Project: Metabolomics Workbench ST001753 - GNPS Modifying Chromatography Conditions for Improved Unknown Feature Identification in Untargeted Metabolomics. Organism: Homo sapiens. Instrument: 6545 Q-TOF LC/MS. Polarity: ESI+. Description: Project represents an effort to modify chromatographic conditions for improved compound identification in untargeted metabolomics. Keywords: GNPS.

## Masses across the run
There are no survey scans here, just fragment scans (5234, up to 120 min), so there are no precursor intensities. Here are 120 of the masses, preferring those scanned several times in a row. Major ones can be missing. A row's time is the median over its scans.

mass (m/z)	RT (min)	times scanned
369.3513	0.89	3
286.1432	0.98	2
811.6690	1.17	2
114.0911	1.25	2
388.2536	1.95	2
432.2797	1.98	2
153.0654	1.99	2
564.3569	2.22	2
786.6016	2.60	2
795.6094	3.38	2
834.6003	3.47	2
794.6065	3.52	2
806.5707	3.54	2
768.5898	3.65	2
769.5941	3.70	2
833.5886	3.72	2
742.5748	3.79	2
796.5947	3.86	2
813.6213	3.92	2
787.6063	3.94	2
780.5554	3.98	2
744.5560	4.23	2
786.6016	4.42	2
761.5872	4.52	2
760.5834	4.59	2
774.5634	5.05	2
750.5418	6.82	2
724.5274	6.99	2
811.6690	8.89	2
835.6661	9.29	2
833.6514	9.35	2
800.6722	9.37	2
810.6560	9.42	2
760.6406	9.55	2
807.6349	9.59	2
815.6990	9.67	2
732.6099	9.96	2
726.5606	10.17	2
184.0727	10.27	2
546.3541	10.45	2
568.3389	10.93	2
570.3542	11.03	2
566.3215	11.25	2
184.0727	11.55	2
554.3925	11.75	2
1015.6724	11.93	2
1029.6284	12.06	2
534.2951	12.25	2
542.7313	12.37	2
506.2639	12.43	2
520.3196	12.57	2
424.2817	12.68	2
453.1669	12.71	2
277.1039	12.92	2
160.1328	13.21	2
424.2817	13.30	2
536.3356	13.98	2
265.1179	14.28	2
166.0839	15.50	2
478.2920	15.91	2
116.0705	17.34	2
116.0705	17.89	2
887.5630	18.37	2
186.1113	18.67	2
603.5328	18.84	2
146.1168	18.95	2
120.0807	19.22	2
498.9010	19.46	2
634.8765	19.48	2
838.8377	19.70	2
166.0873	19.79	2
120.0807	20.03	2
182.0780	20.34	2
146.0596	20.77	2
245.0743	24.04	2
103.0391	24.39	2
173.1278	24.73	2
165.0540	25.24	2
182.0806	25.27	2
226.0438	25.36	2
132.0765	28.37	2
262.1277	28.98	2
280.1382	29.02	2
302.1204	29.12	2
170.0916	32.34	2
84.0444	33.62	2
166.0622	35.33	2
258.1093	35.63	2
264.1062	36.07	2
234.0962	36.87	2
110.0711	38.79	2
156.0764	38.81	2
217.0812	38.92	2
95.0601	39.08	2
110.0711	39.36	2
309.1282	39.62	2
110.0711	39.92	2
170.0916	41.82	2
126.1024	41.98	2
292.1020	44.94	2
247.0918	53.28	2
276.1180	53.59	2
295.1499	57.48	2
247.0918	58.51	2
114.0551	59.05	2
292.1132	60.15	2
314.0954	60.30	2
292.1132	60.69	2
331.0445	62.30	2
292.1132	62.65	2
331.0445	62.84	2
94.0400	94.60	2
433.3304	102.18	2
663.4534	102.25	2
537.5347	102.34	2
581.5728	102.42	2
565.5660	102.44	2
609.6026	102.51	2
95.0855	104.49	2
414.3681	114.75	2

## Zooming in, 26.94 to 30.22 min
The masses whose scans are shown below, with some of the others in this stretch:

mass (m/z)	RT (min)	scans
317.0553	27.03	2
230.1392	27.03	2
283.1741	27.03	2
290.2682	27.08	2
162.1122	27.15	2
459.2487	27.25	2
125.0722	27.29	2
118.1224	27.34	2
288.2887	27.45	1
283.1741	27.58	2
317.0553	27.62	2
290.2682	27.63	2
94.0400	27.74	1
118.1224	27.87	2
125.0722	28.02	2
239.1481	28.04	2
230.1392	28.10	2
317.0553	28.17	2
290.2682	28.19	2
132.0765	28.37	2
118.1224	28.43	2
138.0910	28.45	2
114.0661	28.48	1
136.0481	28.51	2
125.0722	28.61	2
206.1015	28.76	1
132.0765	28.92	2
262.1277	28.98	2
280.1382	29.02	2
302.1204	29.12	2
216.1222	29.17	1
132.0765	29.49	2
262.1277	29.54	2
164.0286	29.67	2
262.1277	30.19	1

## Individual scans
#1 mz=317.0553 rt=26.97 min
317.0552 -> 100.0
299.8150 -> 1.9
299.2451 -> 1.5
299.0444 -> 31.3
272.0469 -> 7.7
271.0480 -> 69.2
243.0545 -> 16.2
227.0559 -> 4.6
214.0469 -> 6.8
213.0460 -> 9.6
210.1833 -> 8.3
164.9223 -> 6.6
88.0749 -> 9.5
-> Mass differences fit H2O to 299.0444, C2H2O3 to 243.0545. Candidate ion formulas, none certain: C15H10FN2O5+ 0.68; C10H13N4O6S+ 0.13. The first would be C15H9FN2O5 as [M+H]+. If C15H10FN2O5+: assigned ions: 299.0444 C15H8FN2O4+, 243.0545 C13H8FN2O2+, 213.0460 C12H6FN2O+.

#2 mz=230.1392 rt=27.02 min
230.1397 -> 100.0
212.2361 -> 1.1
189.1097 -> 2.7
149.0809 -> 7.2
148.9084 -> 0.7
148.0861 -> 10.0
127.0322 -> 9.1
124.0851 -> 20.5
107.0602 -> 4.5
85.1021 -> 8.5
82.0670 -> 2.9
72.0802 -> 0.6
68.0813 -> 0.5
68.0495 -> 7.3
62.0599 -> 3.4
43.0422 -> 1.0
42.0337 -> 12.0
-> Ion formula C12H16N5+; adduct and structure open. This scan alone may not settle the call.

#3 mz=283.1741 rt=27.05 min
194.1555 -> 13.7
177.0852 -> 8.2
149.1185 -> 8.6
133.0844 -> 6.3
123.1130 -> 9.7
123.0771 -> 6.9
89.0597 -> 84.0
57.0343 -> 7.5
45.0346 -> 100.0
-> Tentative composition C12H27O7+. This ion alone may not settle the call.

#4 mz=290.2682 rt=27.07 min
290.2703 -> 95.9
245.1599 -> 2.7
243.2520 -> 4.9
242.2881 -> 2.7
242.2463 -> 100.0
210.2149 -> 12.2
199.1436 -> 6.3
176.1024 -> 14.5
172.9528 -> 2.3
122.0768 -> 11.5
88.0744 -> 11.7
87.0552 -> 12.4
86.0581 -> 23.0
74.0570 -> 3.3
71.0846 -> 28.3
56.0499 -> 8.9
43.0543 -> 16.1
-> Fragment formulas: 242.2463 C15H32NO+, 71.0846 C5H11+. Tentative composition C16H36NO3+.

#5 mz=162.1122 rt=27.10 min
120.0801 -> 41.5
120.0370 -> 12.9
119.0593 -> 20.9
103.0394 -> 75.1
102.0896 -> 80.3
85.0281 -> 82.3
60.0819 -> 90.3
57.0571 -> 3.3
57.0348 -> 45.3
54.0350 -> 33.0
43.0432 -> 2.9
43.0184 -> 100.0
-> Mass differences fit C3H9N to 103.0394. Tentative composition C7H16NO3+. This spectrum alone may not be enough to confirm it.

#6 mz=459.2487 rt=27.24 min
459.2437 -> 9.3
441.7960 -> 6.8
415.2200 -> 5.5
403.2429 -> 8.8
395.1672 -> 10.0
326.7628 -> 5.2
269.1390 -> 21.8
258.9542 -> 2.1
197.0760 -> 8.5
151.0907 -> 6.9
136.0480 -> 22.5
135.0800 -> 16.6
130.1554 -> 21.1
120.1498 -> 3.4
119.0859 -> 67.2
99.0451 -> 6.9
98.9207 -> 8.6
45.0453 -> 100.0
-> By mass alone: 119.0859 C9H11+. Candidate ion formulas, none certain: C25H35N2O6+ 0.23.

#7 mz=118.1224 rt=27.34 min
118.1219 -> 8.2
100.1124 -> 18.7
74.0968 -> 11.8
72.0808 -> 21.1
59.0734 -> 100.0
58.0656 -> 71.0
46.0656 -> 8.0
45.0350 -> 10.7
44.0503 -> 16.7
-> Mass differences fit H2O to 100.1124, C2H6O to 72.0808. Fragments: 100.1124 C6H14N+, 72.0808 C4H10N+, 58.0656 C3H8N+. Likely N,N-Diethylethanolamine, CCN(CC)CCO (C6H15NO, [M+H]+). Likely class: Organonitrogen compounds.
Possible structures for C6H15NO [M+H]+ (probability):
- 0.80 N,N-Diethylethanolamine, CCN(CC)CCO
- 0.20 not listed

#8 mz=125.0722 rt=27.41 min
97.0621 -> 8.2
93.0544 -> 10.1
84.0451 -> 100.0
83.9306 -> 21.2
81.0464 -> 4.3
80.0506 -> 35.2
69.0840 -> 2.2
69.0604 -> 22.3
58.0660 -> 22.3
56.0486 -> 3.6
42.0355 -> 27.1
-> Mass differences fit CH3NO to 80.0506. By mass alone: 84.0451 C4H6NO+, 58.0660 C3H8N+.

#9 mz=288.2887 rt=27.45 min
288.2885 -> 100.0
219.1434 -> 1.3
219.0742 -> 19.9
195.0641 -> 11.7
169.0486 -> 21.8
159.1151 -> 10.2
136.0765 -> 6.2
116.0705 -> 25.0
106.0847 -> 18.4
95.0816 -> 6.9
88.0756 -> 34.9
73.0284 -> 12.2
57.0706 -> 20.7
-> Assigned product ions: 88.0756 C4H10NO+, 57.0706 C4H9+. Ion formula C17H38NO2+; adduct and structure open.

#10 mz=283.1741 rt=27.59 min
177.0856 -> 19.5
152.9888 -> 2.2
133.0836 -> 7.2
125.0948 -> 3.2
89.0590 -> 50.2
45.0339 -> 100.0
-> [M+H]+ of C12H26O7; best candidate, uncertain: Hexaethylene glycol, OCCOCCOCCOCCOCCOCCO. Likely class: Organooxygen compounds.
Possible structures for C12H26O7 [M+H]+ (probability):
- 0.69 Hexaethylene glycol, OCCOCCOCCOCCOCCOCCO
- 0.31 not listed

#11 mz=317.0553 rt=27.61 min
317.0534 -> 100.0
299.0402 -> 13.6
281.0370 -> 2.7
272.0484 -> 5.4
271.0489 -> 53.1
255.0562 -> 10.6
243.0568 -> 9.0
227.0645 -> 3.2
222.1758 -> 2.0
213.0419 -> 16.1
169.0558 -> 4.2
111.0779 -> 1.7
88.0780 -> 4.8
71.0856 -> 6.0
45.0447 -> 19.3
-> Mass differences fit CH2O2 to 271.0489. By mass alone: 71.0856 C5H11+. Candidate ion formulas, none certain: C10H13N4O6S+ 0.21.

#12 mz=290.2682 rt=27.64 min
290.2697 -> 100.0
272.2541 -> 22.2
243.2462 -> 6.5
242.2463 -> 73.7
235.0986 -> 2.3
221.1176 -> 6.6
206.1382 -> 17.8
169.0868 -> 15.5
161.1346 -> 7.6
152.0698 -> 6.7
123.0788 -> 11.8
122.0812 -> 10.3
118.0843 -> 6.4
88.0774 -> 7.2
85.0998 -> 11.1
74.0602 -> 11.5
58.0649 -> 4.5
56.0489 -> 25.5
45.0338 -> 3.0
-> Ion formula C16H36NO3+; adduct and structure open. This scan alone may not settle the call.

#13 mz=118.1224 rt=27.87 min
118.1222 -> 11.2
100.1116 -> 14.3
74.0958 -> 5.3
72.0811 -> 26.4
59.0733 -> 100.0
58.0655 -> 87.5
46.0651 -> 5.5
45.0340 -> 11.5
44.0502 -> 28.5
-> Mass differences fit H2O to 100.1116, C2H6O to 72.0811. Likely N,N-Diethylethanolamine, CCN(CC)CCO (C6H15NO, [M+H]+). Likely class: Organonitrogen compounds.
Possible structures for C6H15NO [M+H]+ (probability):
- 0.80 N,N-Diethylethanolamine, CCN(CC)CCO
- 0.20 not listed

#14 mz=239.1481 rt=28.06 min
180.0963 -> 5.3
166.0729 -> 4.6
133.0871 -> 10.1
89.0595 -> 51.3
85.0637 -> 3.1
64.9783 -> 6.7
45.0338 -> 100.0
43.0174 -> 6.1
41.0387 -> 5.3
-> [M+H]+ of C10H22O6; probably pentaethylene glycol, OCCOCCOCCOCCOCCO or a near isomer. Likely class: Organooxygen compounds.
Possible structures for C10H22O6 [M+H]+ (probability):
- 0.38 pentaethylene glycol, OCCOCCOCCOCCOCCO
- 0.62 not listed

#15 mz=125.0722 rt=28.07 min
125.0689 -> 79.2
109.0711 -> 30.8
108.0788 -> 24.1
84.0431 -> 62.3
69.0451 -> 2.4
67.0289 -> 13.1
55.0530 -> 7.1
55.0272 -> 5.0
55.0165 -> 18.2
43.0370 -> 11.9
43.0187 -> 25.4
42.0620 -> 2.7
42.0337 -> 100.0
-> By mass alone: 67.0289 C3H3N2+, 43.0187 C2H3O+, 42.0337 C2H4N+.

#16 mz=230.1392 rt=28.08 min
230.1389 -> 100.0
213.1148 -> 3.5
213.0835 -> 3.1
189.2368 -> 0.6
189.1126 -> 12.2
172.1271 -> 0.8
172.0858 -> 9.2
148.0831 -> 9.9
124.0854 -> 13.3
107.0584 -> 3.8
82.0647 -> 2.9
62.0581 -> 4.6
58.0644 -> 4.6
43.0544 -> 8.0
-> Ion formula C12H16N5+; adduct and structure open. Likely class: Diazines.

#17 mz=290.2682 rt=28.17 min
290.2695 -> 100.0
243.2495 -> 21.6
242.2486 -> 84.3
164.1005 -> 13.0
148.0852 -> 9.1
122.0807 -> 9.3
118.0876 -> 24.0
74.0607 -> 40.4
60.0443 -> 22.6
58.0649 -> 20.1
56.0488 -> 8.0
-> Tentative composition C16H36NO3+.

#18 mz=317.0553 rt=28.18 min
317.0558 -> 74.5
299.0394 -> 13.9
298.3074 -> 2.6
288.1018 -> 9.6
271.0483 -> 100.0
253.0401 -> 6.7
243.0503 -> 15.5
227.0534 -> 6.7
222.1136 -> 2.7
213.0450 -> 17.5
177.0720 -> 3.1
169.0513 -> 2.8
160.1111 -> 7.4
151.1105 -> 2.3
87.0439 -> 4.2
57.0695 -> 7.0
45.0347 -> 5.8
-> By mass alone: 57.0695 C4H9+. Candidate ion formulas, none certain: C10H13N4O6S+ 0.17.

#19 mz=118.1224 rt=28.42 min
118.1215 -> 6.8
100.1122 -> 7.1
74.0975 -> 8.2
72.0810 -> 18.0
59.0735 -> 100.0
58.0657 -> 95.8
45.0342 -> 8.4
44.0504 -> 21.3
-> Mass differences fit C2H6O to 72.0810. Fragments: 72.0810 C4H10N+, 58.0657 C3H8N+. Likely N,N-Diethylethanolamine, CCN(CC)CCO (C6H15NO, [M+H]+). Likely class: Organonitrogen compounds.
Possible structures for C6H15NO [M+H]+ (probability):
- 0.80 N,N-Diethylethanolamine, CCN(CC)CCO
- 0.20 not listed

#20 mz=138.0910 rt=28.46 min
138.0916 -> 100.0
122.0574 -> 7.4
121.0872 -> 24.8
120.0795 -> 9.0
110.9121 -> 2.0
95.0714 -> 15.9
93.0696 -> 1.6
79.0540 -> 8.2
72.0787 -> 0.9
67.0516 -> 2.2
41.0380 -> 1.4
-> Mass differences fit H2O to 120.0795. Ion formula C8H12NO+; adduct and structure open. This scan alone may not settle the call.

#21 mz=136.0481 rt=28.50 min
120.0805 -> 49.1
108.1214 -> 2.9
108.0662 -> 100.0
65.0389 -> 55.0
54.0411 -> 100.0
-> Ion formula C4H7N3NaO+; adduct and structure open. This ion alone may not settle the call. Some main peaks are unassigned, so the spectrum may be mixed.

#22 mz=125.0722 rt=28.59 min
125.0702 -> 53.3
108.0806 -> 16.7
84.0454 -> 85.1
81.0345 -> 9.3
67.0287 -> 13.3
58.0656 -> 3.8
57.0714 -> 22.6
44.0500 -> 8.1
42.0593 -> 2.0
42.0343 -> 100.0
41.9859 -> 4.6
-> By mass alone: 67.0287 C3H3N2+, 44.0500 C2H6N+, 42.0343 C2H4N+.

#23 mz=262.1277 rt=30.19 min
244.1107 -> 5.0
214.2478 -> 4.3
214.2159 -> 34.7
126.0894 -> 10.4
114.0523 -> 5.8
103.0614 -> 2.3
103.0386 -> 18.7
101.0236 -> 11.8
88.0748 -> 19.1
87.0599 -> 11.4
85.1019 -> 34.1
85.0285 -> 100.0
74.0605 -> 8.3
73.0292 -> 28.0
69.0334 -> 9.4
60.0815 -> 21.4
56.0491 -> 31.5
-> Level 3: CAR 4:1;O2 | C11H19NO6 | [M+H]+. Only the carbons, unsaturation and extra oxygens of the chain are known.

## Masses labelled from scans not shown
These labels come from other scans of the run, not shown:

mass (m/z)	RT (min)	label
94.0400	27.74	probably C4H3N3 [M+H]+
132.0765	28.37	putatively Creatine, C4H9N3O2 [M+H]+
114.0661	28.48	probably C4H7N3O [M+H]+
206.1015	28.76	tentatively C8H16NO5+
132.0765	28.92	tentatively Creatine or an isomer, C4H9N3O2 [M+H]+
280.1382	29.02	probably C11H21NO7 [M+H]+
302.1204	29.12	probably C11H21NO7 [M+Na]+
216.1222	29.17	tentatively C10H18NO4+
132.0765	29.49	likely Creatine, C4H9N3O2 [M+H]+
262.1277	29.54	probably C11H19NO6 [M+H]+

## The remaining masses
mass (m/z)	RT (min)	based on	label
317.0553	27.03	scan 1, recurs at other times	no label (perhaps background, or a peak's tail)
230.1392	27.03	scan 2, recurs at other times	probably C12H16N5+ (perhaps background, or a peak's tail)
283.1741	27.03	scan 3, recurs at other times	tentatively C12H27O7+ (perhaps background, or a peak's tail)
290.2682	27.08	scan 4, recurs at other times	tentatively C16H36NO3+ (perhaps background, or a peak's tail)
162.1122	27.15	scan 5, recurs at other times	tentatively C7H16NO3+ (perhaps background, or a peak's tail)
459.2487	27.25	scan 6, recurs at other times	no label (perhaps background, or a peak's tail)
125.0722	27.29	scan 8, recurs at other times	no label (perhaps background, or a peak's tail)
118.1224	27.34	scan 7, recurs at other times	likely N,N-Diethylethanolamine, C6H15NO [M+H]+, usually a lab contaminant (perhaps background, or a peak's tail)
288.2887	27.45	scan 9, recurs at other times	probably C17H38NO2+ (perhaps background, or a peak's tail)
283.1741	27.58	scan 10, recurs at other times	tentatively Hexaethylene glycol, C12H26O7 [M+H]+, usually a lab contaminant (perhaps background, or a peak's tail)
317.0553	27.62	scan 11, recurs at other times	no label (perhaps background, or a peak's tail)
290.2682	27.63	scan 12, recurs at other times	probably C16H36NO3+ (perhaps background, or a peak's tail)
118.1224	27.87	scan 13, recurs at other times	likely N,N-Diethylethanolamine, C6H15NO [M+H]+, usually a lab contaminant (perhaps background, or a peak's tail)
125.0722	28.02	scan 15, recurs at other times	no label (perhaps background, or a peak's tail)
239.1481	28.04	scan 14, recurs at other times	likely pentaethylene glycol or an isomer, C10H22O6 [M+H]+, usually a lab contaminant (perhaps background, or a peak's tail)
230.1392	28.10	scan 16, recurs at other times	C12H16N5+ (perhaps background, or a peak's tail)
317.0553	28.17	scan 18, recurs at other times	no label (perhaps background, or a peak's tail)
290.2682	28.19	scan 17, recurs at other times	tentatively C16H36NO3+ (perhaps background, or a peak's tail)
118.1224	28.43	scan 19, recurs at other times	likely N,N-Diethylethanolamine, C6H15NO [M+H]+, usually a lab contaminant (perhaps background, or a peak's tail)
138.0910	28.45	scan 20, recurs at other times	probably C8H12NO+ (perhaps background, or a peak's tail)
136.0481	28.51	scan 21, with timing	probably [M+Na]+ of the molecule that gives 114.0661 (C4H7N3O)
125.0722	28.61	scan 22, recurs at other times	no label (perhaps background, or a peak's tail)
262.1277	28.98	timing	probably [M+H-H2O]+ of the molecule that gives 280.1382 (C11H21NO7)
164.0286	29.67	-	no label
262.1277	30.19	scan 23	CAR 4:1;O2, C11H19NO6 [M+H]+

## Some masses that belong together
- At 28.48 min, 2 masses probably come from one molecule, C4H7N3O: 114.0661 [M+H]+ and 136.0481 [M+Na]+.
- At 29.02 min, 2 masses probably come from one molecule, C11H21NO7: 280.1382 [M+H]+ and 262.1277 [M+H-H2O]+.